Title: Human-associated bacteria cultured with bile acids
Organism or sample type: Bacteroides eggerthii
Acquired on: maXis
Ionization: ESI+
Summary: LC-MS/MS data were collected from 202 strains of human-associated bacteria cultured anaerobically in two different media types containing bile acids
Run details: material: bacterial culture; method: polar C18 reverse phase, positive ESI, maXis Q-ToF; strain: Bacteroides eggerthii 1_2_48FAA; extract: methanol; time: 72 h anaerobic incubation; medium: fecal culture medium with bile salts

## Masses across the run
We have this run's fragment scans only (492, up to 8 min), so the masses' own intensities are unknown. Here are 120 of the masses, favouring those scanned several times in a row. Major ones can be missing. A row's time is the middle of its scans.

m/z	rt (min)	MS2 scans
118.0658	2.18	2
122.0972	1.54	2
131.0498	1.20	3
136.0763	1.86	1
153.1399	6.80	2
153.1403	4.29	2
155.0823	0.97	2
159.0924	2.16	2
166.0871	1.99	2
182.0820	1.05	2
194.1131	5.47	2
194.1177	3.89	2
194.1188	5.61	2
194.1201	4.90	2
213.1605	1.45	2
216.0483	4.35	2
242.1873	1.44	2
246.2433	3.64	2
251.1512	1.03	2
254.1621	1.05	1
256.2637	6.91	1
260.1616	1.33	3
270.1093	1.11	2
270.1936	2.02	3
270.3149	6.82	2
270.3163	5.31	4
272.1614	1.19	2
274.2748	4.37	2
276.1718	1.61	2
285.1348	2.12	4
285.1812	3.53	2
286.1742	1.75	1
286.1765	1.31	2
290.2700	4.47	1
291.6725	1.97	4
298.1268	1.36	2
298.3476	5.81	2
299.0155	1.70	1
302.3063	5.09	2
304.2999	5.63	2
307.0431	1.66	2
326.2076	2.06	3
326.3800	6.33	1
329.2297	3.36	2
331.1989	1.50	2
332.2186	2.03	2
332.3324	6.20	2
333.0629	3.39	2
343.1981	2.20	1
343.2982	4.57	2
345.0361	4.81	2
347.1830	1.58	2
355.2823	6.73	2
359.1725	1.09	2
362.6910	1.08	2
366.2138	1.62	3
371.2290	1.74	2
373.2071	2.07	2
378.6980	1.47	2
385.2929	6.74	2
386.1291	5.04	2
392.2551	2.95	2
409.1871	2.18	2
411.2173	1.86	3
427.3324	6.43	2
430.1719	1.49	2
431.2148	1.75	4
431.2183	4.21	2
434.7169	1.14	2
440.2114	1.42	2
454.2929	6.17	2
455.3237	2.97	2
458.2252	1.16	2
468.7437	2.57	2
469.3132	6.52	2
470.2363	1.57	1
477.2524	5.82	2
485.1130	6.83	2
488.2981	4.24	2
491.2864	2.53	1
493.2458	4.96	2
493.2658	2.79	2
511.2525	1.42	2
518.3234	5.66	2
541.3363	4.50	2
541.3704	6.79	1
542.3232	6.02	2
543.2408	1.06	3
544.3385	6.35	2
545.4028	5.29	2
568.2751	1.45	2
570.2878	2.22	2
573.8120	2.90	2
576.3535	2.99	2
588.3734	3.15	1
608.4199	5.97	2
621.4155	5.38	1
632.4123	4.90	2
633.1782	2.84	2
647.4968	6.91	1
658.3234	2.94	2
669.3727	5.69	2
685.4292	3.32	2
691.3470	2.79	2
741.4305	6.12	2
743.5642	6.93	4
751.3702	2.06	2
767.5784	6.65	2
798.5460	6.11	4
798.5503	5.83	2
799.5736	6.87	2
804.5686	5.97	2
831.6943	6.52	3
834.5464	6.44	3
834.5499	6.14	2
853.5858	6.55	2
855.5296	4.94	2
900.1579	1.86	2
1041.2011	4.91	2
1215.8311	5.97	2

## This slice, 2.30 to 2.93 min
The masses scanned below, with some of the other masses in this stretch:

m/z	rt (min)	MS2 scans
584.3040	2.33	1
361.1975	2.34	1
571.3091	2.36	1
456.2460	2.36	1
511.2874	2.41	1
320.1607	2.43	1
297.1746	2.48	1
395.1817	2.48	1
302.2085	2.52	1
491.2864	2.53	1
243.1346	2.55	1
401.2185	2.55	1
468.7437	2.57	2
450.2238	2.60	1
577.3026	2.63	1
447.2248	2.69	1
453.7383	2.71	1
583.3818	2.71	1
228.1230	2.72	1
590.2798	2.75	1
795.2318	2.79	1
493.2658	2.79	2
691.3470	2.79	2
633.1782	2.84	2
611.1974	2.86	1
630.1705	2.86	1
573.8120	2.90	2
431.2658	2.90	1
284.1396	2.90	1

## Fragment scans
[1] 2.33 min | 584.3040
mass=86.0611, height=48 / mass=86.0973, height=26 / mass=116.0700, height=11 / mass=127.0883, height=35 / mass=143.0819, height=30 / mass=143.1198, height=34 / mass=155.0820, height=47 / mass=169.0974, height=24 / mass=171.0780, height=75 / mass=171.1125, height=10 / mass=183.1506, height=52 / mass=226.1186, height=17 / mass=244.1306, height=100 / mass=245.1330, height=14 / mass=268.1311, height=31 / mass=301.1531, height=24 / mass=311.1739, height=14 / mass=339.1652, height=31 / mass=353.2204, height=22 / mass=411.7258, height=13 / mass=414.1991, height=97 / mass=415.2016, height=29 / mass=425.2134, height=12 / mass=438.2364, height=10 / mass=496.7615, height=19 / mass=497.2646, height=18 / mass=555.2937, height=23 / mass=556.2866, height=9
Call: Best ion formula, uncertain: C25H42N7O9+. Estimated probability 0.70.
Peak formulas, by exact mass: 86.0611 = C4H8NO+; 86.0973 = C5H12N+; 127.0883 = C6H11N2O+; 143.0819 = C6H11N2O2+; 155.0820 = C7H11N2O2+; 169.0974 = C8H13N2O2+; 171.0780 = C7H11N2O3+; 183.1506 = C10H19N2O+; 226.1186 = C10H16N3O3+; 301.1531 = C12H21N4O5+; 311.1739 = C14H23N4O4+; 438.2364 = C20H32N5O6+; 497.2646 = C23H37N4O8+ (loss of C2H5N3O)

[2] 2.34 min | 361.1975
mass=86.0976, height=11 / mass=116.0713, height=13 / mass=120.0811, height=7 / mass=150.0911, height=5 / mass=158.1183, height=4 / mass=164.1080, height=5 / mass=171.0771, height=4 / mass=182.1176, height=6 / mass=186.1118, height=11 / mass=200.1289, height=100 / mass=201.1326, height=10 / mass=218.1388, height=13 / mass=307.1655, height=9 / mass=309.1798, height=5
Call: Ion formula C16H29N2O7+; adduct and structure open. Estimated probability 0.93.
Peak formulas, by exact mass: 86.0976 = C5H12N+; 116.0713 = C5H10NO2+; 120.0811 = C8H10N+; 150.0911 = C9H12NO+; 158.1183 = C8H16NO2+; 164.1080 = C10H14NO+; 171.0771 = C7H11N2O3+; 182.1176 = C10H16NO2+; 186.1118 = C9H16NO3+; 200.1289 = C10H18NO3+; 218.1388 = C10H20NO4+; 307.1655 = C16H23N2O4+ (loss of 3 H2O)

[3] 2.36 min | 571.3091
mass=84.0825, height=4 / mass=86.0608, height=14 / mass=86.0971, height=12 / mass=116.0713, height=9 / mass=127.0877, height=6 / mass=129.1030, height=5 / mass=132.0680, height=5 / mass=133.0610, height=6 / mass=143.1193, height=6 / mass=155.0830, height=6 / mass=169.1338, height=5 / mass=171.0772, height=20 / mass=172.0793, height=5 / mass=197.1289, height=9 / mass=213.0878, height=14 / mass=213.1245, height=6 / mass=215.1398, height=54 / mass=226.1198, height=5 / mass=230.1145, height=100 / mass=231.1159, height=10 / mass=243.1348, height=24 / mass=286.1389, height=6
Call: Likely formula C25H42N6O9 ([M+H]+, ion C25H43N6O9+). Estimated probability 0.94. Likely class: Polypeptides.
Peak formulas, by exact mass: 86.0608 = C4H8NO+; 86.0971 = C5H12N+; 116.0713 = C5H10NO2+; 127.0877 = C6H11N2O+; 129.1030 = C6H13N2O+; 133.0610 = C4H9N2O3+; 143.1193 = C7H15N2O+; 155.0830 = C7H11N2O2+; 169.1338 = C9H17N2O+; 171.0772 = C7H11N2O3+; 197.1289 = C10H17N2O2+; 213.1245 = C10H17N2O3+; 215.1398 = C10H19N2O3+; 226.1198 = C10H16N3O3+; 230.1145 = C9H16N3O4+
Candidates for C25H42N6O9 [M+H]+, with the chance of each: CCC(C)C(NC(=O)C(N)CCC(=O)O)C(=O)NC(C(=O)N1CCCC1C(=O)NC(CC(N)=O)C(=O)O)C(C)C, p=0.49; other, p=0.51

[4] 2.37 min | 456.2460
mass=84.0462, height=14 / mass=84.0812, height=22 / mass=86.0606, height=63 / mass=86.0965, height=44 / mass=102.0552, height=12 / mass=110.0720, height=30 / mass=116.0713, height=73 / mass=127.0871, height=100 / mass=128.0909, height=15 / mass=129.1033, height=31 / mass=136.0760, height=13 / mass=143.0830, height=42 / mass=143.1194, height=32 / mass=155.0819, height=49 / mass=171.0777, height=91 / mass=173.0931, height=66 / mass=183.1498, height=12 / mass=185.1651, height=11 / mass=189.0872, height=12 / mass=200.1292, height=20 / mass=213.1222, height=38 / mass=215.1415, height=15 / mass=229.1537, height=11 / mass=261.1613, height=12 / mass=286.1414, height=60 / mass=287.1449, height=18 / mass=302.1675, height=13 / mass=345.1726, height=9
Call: Likely formula C20H33N5O7 ([M+H]+, ion C20H34N5O7+). Estimated probability 0.88.
Peak formulas, by exact mass: 84.0812 = C5H10N+; 86.0606 = C4H8NO+; 86.0965 = C5H12N+; 102.0552 = C4H8NO2+; 110.0720 = C5H8N3+; 116.0713 = C5H10NO2+; 127.0871 = C6H11N2O+; 129.1033 = C6H13N2O+; 136.0760 = C8H10NO+; 143.0830 = C6H11N2O2+; 143.1194 = C7H15N2O+; 155.0819 = C7H11N2O2+; 171.0777 = C7H11N2O3+; 173.0931 = C7H13N2O3+; 183.1498 = C10H19N2O+; 185.1651 = C10H21N2O+; 189.0872 = C7H13N2O4+; 200.1292 = C10H18NO3+; 213.1222 = C8H15N5O2+•; 215.1415 = C10H19N2O3+; 261.1613 = C15H21N2O2+; 286.1414 = C12H20N3O5+; 302.1675 = C8H24N5O7+

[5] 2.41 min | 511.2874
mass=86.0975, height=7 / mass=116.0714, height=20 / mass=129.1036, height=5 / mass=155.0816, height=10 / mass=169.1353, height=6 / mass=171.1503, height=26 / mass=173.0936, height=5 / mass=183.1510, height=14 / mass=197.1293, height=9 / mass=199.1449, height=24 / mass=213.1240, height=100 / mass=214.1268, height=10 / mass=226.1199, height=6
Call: Likely formula C23H38N6O7 ([M+H]+, ion C23H39N6O7+). Estimated probability 0.94.
Peak formulas, by exact mass: 86.0975 = C5H12N+; 116.0714 = C5H10NO2+; 129.1036 = C6H13N2O+; 155.0816 = C7H11N2O2+; 169.1353 = C9H17N2O+; 171.1503 = C9H19N2O+; 173.0936 = C7H13N2O3+; 183.1510 = C10H19N2O+; 197.1293 = C10H17N2O2+; 199.1449 = C10H19N2O2+; 213.1240 = C10H17N2O3+; 226.1199 = C10H16N3O3+

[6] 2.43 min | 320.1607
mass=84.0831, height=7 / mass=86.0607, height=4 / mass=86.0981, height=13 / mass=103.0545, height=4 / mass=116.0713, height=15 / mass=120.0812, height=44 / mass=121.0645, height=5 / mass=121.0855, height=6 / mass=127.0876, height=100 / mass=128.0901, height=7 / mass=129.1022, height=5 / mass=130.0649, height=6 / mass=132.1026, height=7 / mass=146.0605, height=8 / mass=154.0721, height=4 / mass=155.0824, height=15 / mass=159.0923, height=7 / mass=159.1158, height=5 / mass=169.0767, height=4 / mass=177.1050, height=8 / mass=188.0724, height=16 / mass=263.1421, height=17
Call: Likely formula C16H21N3O4 ([M+H]+, ion C16H22N3O4+). Estimated probability 0.97.
Peak formulas, by exact mass: 86.0607 = C4H8NO+; 103.0545 = C8H7+; 116.0713 = C5H10NO2+; 120.0812 = C8H10N+; 121.0645 = C8H9O+; 127.0876 = C6H11N2O+; 129.1022 = C6H13N2O+; 130.0649 = C9H8N+; 132.1026 = C6H14NO2+; 146.0605 = C9H8NO+; 155.0824 = C7H11N2O2+; 159.0923 = C10H11N2+; 169.0767 = C11H9N2+; 188.0724 = C11H10NO2+; 263.1421 = C14H19N2O3+ (loss of C2H3NO)
Candidates for C16H21N3O4 [M+H]+, with the chance of each: Gly-Phe-Pro, NCC(=O)NC(Cc1ccccc1)C(=O)N1CCCC1C(=O)O, p=0.11; Gly-Pro-Phe, NCC(=O)N1CCCC1C(=O)NC(Cc1ccccc1)C(=O)O, p=0.05; other, p=0.84

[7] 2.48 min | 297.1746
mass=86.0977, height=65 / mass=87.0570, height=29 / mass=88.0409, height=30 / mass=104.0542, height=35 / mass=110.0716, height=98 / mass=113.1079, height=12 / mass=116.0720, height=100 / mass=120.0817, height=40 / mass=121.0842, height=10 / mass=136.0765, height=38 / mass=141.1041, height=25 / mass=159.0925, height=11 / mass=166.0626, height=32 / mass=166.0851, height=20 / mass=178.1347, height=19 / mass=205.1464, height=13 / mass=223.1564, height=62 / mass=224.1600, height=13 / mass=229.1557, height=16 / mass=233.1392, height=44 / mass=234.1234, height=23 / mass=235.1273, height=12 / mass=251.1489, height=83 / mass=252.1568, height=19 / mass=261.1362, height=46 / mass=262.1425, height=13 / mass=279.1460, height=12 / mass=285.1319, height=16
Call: By mass alone: 120.0817 C8H10N+, 113.1079 C6H13N2+, 88.0409 C3H6NO2+, 86.0977 C5H12N+.

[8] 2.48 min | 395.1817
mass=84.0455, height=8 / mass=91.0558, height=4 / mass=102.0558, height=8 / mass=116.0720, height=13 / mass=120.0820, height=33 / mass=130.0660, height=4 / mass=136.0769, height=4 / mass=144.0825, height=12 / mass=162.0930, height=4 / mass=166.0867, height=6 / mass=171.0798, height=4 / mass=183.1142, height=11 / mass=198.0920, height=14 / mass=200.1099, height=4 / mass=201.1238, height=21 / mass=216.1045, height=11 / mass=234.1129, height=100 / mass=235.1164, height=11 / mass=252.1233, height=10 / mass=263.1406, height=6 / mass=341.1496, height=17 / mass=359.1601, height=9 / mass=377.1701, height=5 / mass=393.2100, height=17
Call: Likely formula C19H26N2O7 ([M+H]+, ion C19H27N2O7+). Estimated probability 0.95.
Peak formulas, by exact mass: 84.0455 = C4H6NO+; 91.0558 = C7H7+; 102.0558 = C4H8NO2+; 116.0720 = C5H10NO2+; 120.0820 = C8H10N+; 130.0660 = C9H8N+; 136.0769 = C8H10NO+; 144.0825 = C10H10N+; 162.0930 = C10H12NO+; 166.0867 = C9H12NO2+; 183.1142 = C9H15N2O2+; 198.0920 = C13H12NO+; 201.1238 = C9H17N2O3+; 216.1045 = C13H14NO2+; 234.1129 = C13H16NO3+; 252.1233 = C13H18NO4+; 263.1406 = C14H19N2O3+; 341.1496 = C19H21N2O4+ (loss of 3 H2O); 359.1601 = C19H23N2O5+ (loss of 2 H2O); 377.1701 = C19H25N2O6+ (loss of H2O)

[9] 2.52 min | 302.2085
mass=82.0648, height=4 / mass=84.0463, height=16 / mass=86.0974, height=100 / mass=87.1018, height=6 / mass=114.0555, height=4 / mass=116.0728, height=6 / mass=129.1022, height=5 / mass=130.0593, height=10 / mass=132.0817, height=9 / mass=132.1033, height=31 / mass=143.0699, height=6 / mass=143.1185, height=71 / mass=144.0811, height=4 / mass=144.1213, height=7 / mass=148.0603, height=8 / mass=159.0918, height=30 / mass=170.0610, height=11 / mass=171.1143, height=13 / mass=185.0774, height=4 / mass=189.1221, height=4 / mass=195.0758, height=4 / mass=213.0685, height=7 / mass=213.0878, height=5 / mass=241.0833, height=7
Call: Likely formula C14H27N3O4 ([M+H]+, ion C14H28N3O4+). Estimated probability 0.92.
Peak formulas, by exact mass: 82.0648 = C5H8N+; 86.0974 = C5H12N+; 114.0555 = C5H8NO2+; 129.1022 = C6H13N2O+; 132.0817 = C9H10N+; 132.1033 = C6H14NO2+; 143.1185 = C7H15N2O+; 144.0811 = C10H10N+; 148.0603 = C5H10NO4+; 159.0918 = C10H11N2+; 171.1143 = C8H15N2O2+
Candidates for C14H27N3O4 [M+H]+, with the chance of each: Gly-Ile-Ile, CCC(C)C(NC(=O)C(NC(=O)CN)C(C)CC)C(=O)O, p=0.14; other, p=0.86

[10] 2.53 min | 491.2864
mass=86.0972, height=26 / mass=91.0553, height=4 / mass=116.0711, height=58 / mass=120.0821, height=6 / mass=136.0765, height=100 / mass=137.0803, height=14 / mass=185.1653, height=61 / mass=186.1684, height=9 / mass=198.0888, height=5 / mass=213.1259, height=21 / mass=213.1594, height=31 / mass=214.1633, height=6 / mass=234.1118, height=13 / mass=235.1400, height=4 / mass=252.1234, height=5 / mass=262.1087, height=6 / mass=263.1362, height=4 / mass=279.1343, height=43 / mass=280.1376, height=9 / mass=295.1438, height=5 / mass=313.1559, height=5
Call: Likely formula C25H38N4O6 ([M+H]+, ion C25H39N4O6+). Estimated probability 0.97.
Peak formulas, by exact mass: 86.0972 = C5H12N+; 91.0553 = C7H7+; 116.0711 = C5H10NO2+; 120.0821 = C8H10N+; 136.0765 = C8H10NO+; 185.1653 = C10H21N2O+; 198.0888 = C8H12N3O3+; 213.1259 = C10H17N2O3+; 213.1594 = C11H21N2O2+; 235.1400 = C8H19N4O4+; 252.1234 = C13H18NO4+; 262.1087 = C14H16NO4+; 263.1362 = C9H19N4O5+; 279.1343 = C14H19N2O4+; 313.1559 = C18H21N2O3+
Candidates for C25H38N4O6 [M+H]+, with the chance of each: CC(C)CC(N)C(=O)NC(C(=O)NC(Cc1ccc(O)cc1)C(=O)N1CCCC1C(=O)O)C(C)C (in silico), p=0.08; CCC(C)C(N)C(=O)NC(C(=O)NC(Cc1ccc(O)cc1)C(=O)N1CCCC1C(=O)O)C(C)C (in silico), p=0.03; other, p=0.89

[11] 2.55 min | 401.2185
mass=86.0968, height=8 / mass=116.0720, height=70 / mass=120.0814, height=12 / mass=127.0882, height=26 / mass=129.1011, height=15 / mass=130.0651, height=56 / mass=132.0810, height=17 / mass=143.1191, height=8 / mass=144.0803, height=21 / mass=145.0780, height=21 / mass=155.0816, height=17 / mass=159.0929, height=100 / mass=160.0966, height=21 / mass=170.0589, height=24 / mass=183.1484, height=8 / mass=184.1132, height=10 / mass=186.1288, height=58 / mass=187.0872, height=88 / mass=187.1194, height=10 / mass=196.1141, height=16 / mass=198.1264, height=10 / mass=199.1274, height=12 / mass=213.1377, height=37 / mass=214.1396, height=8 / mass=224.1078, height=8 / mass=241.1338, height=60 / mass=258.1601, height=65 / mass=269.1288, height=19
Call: Likely CC(C)C(NC(=O)C(N)Cc1c[nH]c2ccccc12)C(=O)N1CCCC1C(=O)O or a close isomer (C21H28N4O4, [M+H]+). Estimated probability 0.73. Likely class: Carboxylic acids and derivatives.
Peak formulas, by exact mass: 86.0968 = C5H12N+; 116.0720 = C5H10NO2+; 120.0814 = C8H10N+; 127.0882 = C6H11N2O+; 130.0651 = C9H8N+; 132.0810 = C9H10N+; 143.1191 = C7H15N2O+; 144.0803 = C10H10N+; 155.0816 = C7H11N2O2+; 159.0929 = C10H11N2+; 184.1132 = C13H14N+; 186.1288 = C13H16N+; 187.0872 = C11H11N2O+; 187.1194 = C7H15N4O2+; 196.1141 = C14H14N+; 224.1078 = C15H14NO+; 241.1338 = C15H17N2O+; 258.1601 = C15H20N3O+; 269.1288 = C16H17N2O2+

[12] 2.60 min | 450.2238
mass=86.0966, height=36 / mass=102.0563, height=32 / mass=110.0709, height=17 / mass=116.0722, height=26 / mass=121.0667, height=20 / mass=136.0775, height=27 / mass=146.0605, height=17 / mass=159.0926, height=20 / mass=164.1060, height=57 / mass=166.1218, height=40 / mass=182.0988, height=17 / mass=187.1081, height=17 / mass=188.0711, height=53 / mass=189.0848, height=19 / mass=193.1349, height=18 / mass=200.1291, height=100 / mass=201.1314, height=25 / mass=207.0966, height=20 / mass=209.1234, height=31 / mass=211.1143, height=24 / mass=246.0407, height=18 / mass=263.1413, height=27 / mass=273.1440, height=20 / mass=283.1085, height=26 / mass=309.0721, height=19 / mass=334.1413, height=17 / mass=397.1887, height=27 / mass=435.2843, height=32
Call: By mass alone: 136.0775 C8H10NO+, 116.0722 C5H10NO2+, 102.0563 C4H8NO2+, 86.0966 C5H12N+.

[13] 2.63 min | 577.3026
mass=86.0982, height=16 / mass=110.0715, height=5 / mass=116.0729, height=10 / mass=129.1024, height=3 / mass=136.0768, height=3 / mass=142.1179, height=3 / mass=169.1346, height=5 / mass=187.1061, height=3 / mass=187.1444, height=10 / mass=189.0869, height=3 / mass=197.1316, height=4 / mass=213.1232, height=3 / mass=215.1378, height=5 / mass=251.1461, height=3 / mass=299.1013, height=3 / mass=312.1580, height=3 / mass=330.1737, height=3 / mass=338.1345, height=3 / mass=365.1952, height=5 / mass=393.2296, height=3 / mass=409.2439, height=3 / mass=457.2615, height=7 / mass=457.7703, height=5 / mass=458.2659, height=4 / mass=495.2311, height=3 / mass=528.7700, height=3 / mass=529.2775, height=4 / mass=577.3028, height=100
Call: Likely formula C27H40N6O8 ([M+H]+, ion C27H41N6O8+). This scan alone may not settle the call. Estimated probability 0.72.
Peak formulas, by exact mass: 110.0715 = C5H8N3+; 129.1024 = C6H13N2O+; 136.0768 = C8H10NO+; 169.1346 = C9H17N2O+; 187.1444 = C9H19N2O2+; 189.0869 = C7H13N2O4+; 213.1232 = C10H17N2O3+; 312.1580 = C14H22N3O5+; 330.1737 = C19H24NO4+; 457.2615 = C25H35N3O5+•; 495.2311 = C22H33N5O8+•; 529.2775 = C26H37N6O6+ (loss of CH4O2); 577.3028 = C27H41N6O8+ (precursor)

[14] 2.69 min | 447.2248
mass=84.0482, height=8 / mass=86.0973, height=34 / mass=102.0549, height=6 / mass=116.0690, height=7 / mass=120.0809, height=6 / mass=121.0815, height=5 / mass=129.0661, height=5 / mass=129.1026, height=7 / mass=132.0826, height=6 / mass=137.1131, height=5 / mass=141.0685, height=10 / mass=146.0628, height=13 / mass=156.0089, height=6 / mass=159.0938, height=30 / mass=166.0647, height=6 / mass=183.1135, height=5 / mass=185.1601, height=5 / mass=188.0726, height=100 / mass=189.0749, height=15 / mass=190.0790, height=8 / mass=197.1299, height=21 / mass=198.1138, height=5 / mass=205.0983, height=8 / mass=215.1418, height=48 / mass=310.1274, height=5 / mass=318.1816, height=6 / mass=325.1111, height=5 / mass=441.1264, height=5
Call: Likely formula C22H30N4O6 ([M+H]+, ion C22H31N4O6+). Estimated probability 1.00.
Peak formulas, by exact mass: 86.0973 = C5H12N+; 102.0549 = C4H8NO2+; 120.0809 = C8H10N+; 129.0661 = C5H9N2O2+; 129.1026 = C6H13N2O+; 132.0826 = C9H10N+; 166.0647 = C12H8N+; 183.1135 = C9H15N2O2+; 188.0726 = C11H10NO2+; 197.1299 = C10H17N2O2+; 198.1138 = C10H16NO3+; 205.0983 = C11H13N2O2+; 215.1418 = C13H17N3+•; 318.1816 = C17H24N3O3+
Candidates for C22H30N4O6 [M+H]+, with the chance of each: CC(C)CC(NC(=O)C(N)CCC(=O)O)C(=O)NC(Cc1c[nH]c2ccccc12)C(=O)O, p=0.44; CCC(C)C(NC(=O)C(N)CCC(=O)O)C(=O)NC(Cc1c[nH]c2ccccc12)C(=O)O, p=0.08; other, p=0.48

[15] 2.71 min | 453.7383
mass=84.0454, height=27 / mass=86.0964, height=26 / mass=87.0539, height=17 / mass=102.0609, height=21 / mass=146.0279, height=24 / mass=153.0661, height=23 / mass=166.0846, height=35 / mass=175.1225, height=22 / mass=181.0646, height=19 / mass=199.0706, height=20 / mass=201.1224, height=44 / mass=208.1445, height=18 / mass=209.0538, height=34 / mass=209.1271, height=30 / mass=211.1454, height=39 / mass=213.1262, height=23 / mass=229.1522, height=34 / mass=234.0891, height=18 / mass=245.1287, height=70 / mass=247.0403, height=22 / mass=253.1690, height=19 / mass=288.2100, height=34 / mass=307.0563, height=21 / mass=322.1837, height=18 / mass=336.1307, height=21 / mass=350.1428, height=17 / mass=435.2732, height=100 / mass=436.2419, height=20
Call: By mass alone: 86.0964 C5H12N+, 84.0454 C4H6NO+.

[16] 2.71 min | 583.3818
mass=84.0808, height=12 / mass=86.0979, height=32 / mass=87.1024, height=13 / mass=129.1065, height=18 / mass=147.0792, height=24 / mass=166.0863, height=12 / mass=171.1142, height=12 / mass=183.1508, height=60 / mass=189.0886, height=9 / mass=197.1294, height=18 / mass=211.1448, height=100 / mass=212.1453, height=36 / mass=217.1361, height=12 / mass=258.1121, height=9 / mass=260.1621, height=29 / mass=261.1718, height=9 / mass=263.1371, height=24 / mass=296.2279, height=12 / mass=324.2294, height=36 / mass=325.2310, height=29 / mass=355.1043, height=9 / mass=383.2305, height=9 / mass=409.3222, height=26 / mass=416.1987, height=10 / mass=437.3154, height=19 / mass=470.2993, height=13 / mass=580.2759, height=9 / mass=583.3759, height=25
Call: Tentatively CC(C)CC(N)C(=O)N1CCCC1C(=O)NC(CC(C)C)C(=O)NC(CC(C)C)C(=O)NC(CCC(N)=O)C(=O)O or a related isomer (C28H50N6O7, [M+H]+). Estimated probability 0.52.
Peak formulas, by exact mass: 84.0808 = C5H10N+; 86.0979 = C5H12N+; 147.0792 = C8H9N3+•; 166.0863 = C9H12NO2+; 171.1142 = C8H15N2O2+; 183.1508 = C10H19N2O+; 197.1294 = C10H17N2O2+; 211.1448 = C11H19N2O2+; 217.1361 = C13H17N2O+; 260.1621 = C11H22N3O4+; 263.1371 = C9H19N4O5+; 296.2279 = C20H28N2+•; 324.2294 = C17H30N3O3+; 383.2305 = C18H31N4O5+; 437.3154 = C23H41N4O4+; 470.2993 = C22H40N5O6+
Candidates for C28H50N6O7 [M+H]+, with the chance of each: CC(C)CC(N)C(=O)N1CCCC1C(=O)NC(CC(C)C)C(=O)NC(CC(C)C)C(=O)NC(CCC(N)=O)C(=O)O, p=0.10; other, p=0.90

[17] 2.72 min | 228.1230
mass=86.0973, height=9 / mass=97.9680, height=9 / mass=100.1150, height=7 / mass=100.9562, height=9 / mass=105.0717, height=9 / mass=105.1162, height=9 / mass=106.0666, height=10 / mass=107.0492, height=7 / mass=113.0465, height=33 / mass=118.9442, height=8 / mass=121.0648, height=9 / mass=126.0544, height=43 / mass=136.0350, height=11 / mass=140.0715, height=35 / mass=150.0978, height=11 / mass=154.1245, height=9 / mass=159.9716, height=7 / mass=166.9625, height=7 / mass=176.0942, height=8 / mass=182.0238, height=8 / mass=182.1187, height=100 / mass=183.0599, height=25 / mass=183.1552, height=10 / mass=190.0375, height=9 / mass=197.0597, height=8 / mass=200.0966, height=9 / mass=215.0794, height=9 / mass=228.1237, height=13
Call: Ion formula C11H18NO4+; adduct and structure open. Estimated probability 0.95.
Peak formulas, by exact mass: 86.0973 = C5H12N+; 106.0666 = C7H8N+; 107.0492 = C7H7O+; 121.0648 = C8H9O+; 126.0544 = C6H8NO2+; 140.0715 = C7H10NO2+ (loss of C4H8O2); 154.1245 = C9H16NO+ (loss of C2H2O3); 182.1187 = C10H16NO2+ (loss of CH2O2); 228.1237 = C11H18NO4+ (precursor)

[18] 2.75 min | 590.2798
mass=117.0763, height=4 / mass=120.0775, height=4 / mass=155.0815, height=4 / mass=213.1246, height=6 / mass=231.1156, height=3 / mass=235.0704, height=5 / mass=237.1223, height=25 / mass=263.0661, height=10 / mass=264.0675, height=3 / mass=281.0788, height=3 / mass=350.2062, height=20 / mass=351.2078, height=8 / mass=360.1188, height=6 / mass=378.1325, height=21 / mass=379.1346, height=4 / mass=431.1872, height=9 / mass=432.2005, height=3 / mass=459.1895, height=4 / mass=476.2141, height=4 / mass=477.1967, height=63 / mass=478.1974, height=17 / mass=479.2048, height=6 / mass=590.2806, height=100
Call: Best ion formula, uncertain: C26H41N5NaO9+. Another ion of the same compound would help confirm this. Estimated probability 0.73.
Peak formulas, by exact mass: 120.0775 = C3H10N3O2+; 155.0815 = C7H11N2O2+; 235.0704 = C9H12N2NaO4+; 237.1223 = C10H18N2NaO3+; 378.1325 = C17H20N3O7+; 590.2806 = C26H41N5NaO9+ (precursor)

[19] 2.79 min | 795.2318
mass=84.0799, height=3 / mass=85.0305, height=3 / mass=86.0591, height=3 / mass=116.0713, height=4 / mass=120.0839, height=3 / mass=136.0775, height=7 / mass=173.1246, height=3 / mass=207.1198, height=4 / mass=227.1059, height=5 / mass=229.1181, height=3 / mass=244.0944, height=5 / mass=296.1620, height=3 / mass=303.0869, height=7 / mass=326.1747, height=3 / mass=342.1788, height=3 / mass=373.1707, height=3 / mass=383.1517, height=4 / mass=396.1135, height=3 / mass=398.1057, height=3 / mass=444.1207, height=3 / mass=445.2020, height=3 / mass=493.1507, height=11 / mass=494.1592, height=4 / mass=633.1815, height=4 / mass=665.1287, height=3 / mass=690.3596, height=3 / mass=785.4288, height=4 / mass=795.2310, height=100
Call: Neutral losses: C6H10O5 to 633.1815. By mass alone: 136.0775 C8H10NO+, 116.0713 C5H10NO2+.

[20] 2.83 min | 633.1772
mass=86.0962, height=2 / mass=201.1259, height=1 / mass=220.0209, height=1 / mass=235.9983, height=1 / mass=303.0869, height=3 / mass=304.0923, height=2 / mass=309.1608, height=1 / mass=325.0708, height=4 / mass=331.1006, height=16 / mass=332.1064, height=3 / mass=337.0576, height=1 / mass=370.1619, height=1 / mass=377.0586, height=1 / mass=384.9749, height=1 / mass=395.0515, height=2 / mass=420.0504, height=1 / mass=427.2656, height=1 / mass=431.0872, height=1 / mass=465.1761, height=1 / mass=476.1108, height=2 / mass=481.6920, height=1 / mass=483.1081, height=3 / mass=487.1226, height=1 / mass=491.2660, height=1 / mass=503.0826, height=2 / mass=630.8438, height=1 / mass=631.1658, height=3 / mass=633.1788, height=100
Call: Likely Hesperidin, COc1ccc(C2CC(=O)c3c(O)cc(OC4OC(COC5OC(C)C(O)C(O)C5O)C(O)C(O)C4O)cc3O2)cc1O or a close isomer (C28H34O15, [M+Na]+). Estimated probability 0.89.
Peak formulas, by exact mass: 201.1259 = C12H18NaO+; 304.0923 = C14H17NaO6+•; 331.1006 = C12H20NaO9+; 337.0576 = C15H13O9+; 377.0586 = C10H17O15+; 431.0872 = C17H19O13+; 476.1108 = C26H20O9+•; 487.1226 = C22H24NaO11+; 503.0826 = C21H20NaO13+; 633.1788 = C28H34NaO15+ (precursor)
Candidates for C28H34O15 [M+Na]+, with the chance of each: Hesperidin, COc1ccc(C2CC(=O)c3c(O)cc(OC4OC(COC5OC(C)C(O)C(O)C5O)C(O)C(O)C4O)cc3O2)cc1O, p=0.26; COc1ccc(C2CC(=O)c3c(ccc(OC4OC(COC5OC(C)C(O)C(O)C5O)C(O)C(O)C4O)c3O)O2)cc1O, p=0.06; Neohesperidin, COc1ccc(C2CC(=O)c3c(O)cc(OC4OC(CO)C(O)C(O)C4OC4OC(C)C(O)C(O)C4O)cc3O2)cc1O, p=0.05; COc1ccc(C2CC(=O)c3c(O)cc(OC4OCC(O)(COC5OC(C)C(O)C(O)C5O)C(O)C4O)cc3O2)cc1O, p=0.05; COc1ccc(C2CC(=O)c3c(O)cc(OC4OC(C(O)C5OC(C)C(O)C(O)C5O)C(O)C(O)C4O)cc3O2)cc1O, p=0.05; other, p=0.53

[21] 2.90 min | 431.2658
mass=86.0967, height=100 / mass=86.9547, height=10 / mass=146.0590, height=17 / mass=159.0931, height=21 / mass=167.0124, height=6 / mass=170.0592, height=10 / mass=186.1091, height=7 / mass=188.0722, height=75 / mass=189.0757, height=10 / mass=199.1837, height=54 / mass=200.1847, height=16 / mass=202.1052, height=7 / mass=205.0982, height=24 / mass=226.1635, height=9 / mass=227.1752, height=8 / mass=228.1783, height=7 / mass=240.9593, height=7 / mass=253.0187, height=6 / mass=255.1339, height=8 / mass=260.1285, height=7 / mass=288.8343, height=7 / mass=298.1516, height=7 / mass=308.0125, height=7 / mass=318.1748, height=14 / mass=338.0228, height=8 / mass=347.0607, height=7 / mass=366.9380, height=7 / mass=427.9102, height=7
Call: Best ion formula, uncertain: C23H35N4O4+. Estimated probability 0.79.
Peak formulas, by exact mass: 86.0967 = C5H12N+; 159.0931 = C10H11N2+; 188.0722 = C11H10NO2+; 205.0982 = C11H13N2O2+; 227.1752 = C12H23N2O2+; 255.1339 = C12H19N2O4+; 260.1285 = C15H18NO3+; 318.1748 = C21H22N2O+•

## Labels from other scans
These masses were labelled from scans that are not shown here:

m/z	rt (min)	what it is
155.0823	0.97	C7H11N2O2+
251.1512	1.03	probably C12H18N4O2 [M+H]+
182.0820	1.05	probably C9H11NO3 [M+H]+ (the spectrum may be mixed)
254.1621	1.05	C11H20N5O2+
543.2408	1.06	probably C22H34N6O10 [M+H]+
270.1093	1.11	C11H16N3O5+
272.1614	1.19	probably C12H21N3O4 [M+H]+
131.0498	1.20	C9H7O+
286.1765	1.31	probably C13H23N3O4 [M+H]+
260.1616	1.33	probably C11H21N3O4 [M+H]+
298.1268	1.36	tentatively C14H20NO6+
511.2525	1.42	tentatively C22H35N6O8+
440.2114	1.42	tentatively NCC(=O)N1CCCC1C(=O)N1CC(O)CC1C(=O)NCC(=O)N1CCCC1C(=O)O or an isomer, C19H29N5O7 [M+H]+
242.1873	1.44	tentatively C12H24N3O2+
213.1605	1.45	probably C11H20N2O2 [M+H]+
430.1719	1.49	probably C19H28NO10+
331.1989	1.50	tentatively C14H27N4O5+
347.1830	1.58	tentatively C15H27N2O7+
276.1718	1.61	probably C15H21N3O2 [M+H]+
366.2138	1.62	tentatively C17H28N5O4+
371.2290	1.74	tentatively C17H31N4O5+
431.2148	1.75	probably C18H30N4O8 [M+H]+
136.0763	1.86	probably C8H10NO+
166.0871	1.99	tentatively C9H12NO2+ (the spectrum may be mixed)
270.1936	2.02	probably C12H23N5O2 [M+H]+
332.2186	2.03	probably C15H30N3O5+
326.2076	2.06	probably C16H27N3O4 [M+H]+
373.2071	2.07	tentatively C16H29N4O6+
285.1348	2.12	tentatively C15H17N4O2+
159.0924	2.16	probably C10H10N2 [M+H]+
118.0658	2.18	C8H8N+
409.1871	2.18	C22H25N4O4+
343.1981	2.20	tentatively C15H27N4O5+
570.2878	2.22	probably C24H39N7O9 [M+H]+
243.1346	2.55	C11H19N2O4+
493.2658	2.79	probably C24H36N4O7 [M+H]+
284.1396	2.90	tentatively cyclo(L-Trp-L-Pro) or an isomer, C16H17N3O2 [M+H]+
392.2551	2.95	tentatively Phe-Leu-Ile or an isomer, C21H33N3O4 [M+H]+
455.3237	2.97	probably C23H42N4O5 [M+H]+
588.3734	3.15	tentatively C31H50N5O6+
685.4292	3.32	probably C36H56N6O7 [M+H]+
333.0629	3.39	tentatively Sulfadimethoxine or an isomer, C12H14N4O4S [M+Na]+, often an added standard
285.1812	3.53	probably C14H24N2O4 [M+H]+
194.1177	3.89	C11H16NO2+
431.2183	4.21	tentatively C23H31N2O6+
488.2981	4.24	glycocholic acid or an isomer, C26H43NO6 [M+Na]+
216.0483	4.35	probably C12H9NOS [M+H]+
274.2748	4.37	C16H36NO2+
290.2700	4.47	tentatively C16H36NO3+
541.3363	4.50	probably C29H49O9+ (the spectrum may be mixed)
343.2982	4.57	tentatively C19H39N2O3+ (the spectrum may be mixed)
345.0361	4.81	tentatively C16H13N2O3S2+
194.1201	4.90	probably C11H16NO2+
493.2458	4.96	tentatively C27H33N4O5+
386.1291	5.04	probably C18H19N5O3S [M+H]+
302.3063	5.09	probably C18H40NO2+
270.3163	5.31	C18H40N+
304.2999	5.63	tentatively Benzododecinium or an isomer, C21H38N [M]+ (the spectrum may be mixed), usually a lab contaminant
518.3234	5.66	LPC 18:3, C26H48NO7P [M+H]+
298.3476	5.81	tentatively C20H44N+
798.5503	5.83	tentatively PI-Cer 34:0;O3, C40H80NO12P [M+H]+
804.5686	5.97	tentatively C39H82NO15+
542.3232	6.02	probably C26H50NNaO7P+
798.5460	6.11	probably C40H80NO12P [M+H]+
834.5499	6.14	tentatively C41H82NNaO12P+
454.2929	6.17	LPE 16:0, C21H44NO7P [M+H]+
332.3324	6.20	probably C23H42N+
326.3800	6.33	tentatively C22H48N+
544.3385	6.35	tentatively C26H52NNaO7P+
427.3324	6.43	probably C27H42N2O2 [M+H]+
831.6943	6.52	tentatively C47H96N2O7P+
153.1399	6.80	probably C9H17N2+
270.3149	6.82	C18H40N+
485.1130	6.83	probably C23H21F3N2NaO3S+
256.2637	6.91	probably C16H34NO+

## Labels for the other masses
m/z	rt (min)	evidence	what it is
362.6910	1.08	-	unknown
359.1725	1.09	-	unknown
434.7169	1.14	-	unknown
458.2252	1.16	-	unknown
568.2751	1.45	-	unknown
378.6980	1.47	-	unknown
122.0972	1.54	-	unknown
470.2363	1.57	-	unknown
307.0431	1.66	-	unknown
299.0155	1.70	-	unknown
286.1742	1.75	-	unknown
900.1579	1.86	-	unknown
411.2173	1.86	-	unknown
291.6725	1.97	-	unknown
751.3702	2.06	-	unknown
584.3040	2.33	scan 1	tentatively C25H42N7O9+
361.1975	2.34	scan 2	C16H29N2O7+
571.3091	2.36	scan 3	probably C25H42N6O9 [M+H]+
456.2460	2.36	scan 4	probably C20H33N5O7 [M+H]+
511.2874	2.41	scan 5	probably C23H38N6O7 [M+H]+
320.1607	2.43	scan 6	probably C16H21N3O4 [M+H]+
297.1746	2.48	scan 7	unknown
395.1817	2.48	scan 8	probably C19H26N2O7 [M+H]+
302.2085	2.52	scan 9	probably C14H27N3O4 [M+H]+
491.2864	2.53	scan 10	probably C25H38N4O6 [M+H]+
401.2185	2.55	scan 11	likely CC(C)C(NC(=O)C(N)Cc1c[nH]c2ccccc12)C(=O)N1CCCC1C(=O)O or an isomer, C21H28N4O4 [M+H]+
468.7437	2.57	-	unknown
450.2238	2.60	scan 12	unknown
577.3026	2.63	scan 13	probably C27H40N6O8 [M+H]+
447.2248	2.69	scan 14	probably C22H30N4O6 [M+H]+
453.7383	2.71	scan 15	unknown
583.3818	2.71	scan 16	tentatively CC(C)CC(N)C(=O)N1CCCC1C(=O)NC(CC(C)C)C(=O)NC(CC(C)C)C(=O)NC(CCC(N)=O)C(=O)O or an isomer, C28H50N6O7 [M+H]+
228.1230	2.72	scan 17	C11H18NO4+
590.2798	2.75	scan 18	tentatively C26H41N5NaO9+
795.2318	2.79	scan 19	unknown
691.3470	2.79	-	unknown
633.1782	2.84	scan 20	likely Hesperidin or an isomer, C28H34O15 [M+Na]+
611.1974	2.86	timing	probably [M+H]+ of the molecule that gives 633.1782 (likely Hesperidin or an isomer)
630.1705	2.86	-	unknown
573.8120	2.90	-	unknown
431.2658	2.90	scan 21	tentatively C23H35N4O4+
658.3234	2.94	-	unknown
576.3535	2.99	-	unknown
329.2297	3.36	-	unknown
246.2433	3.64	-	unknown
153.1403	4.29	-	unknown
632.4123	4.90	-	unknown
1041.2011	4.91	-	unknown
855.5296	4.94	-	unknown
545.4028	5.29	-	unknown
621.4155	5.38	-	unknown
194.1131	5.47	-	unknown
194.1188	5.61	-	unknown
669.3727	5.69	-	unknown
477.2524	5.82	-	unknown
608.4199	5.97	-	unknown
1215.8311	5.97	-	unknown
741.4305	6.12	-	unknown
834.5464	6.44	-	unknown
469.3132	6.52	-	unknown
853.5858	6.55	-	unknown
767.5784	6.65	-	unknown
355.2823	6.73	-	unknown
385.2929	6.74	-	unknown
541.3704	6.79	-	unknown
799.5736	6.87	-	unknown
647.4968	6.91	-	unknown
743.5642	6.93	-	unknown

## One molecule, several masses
- At 2.84 min, 2 masses probably come from one molecule, likely Hesperidin or an isomer (C28H34O15): 633.1782 [M+Na]+ and 611.1974 [M+H]+.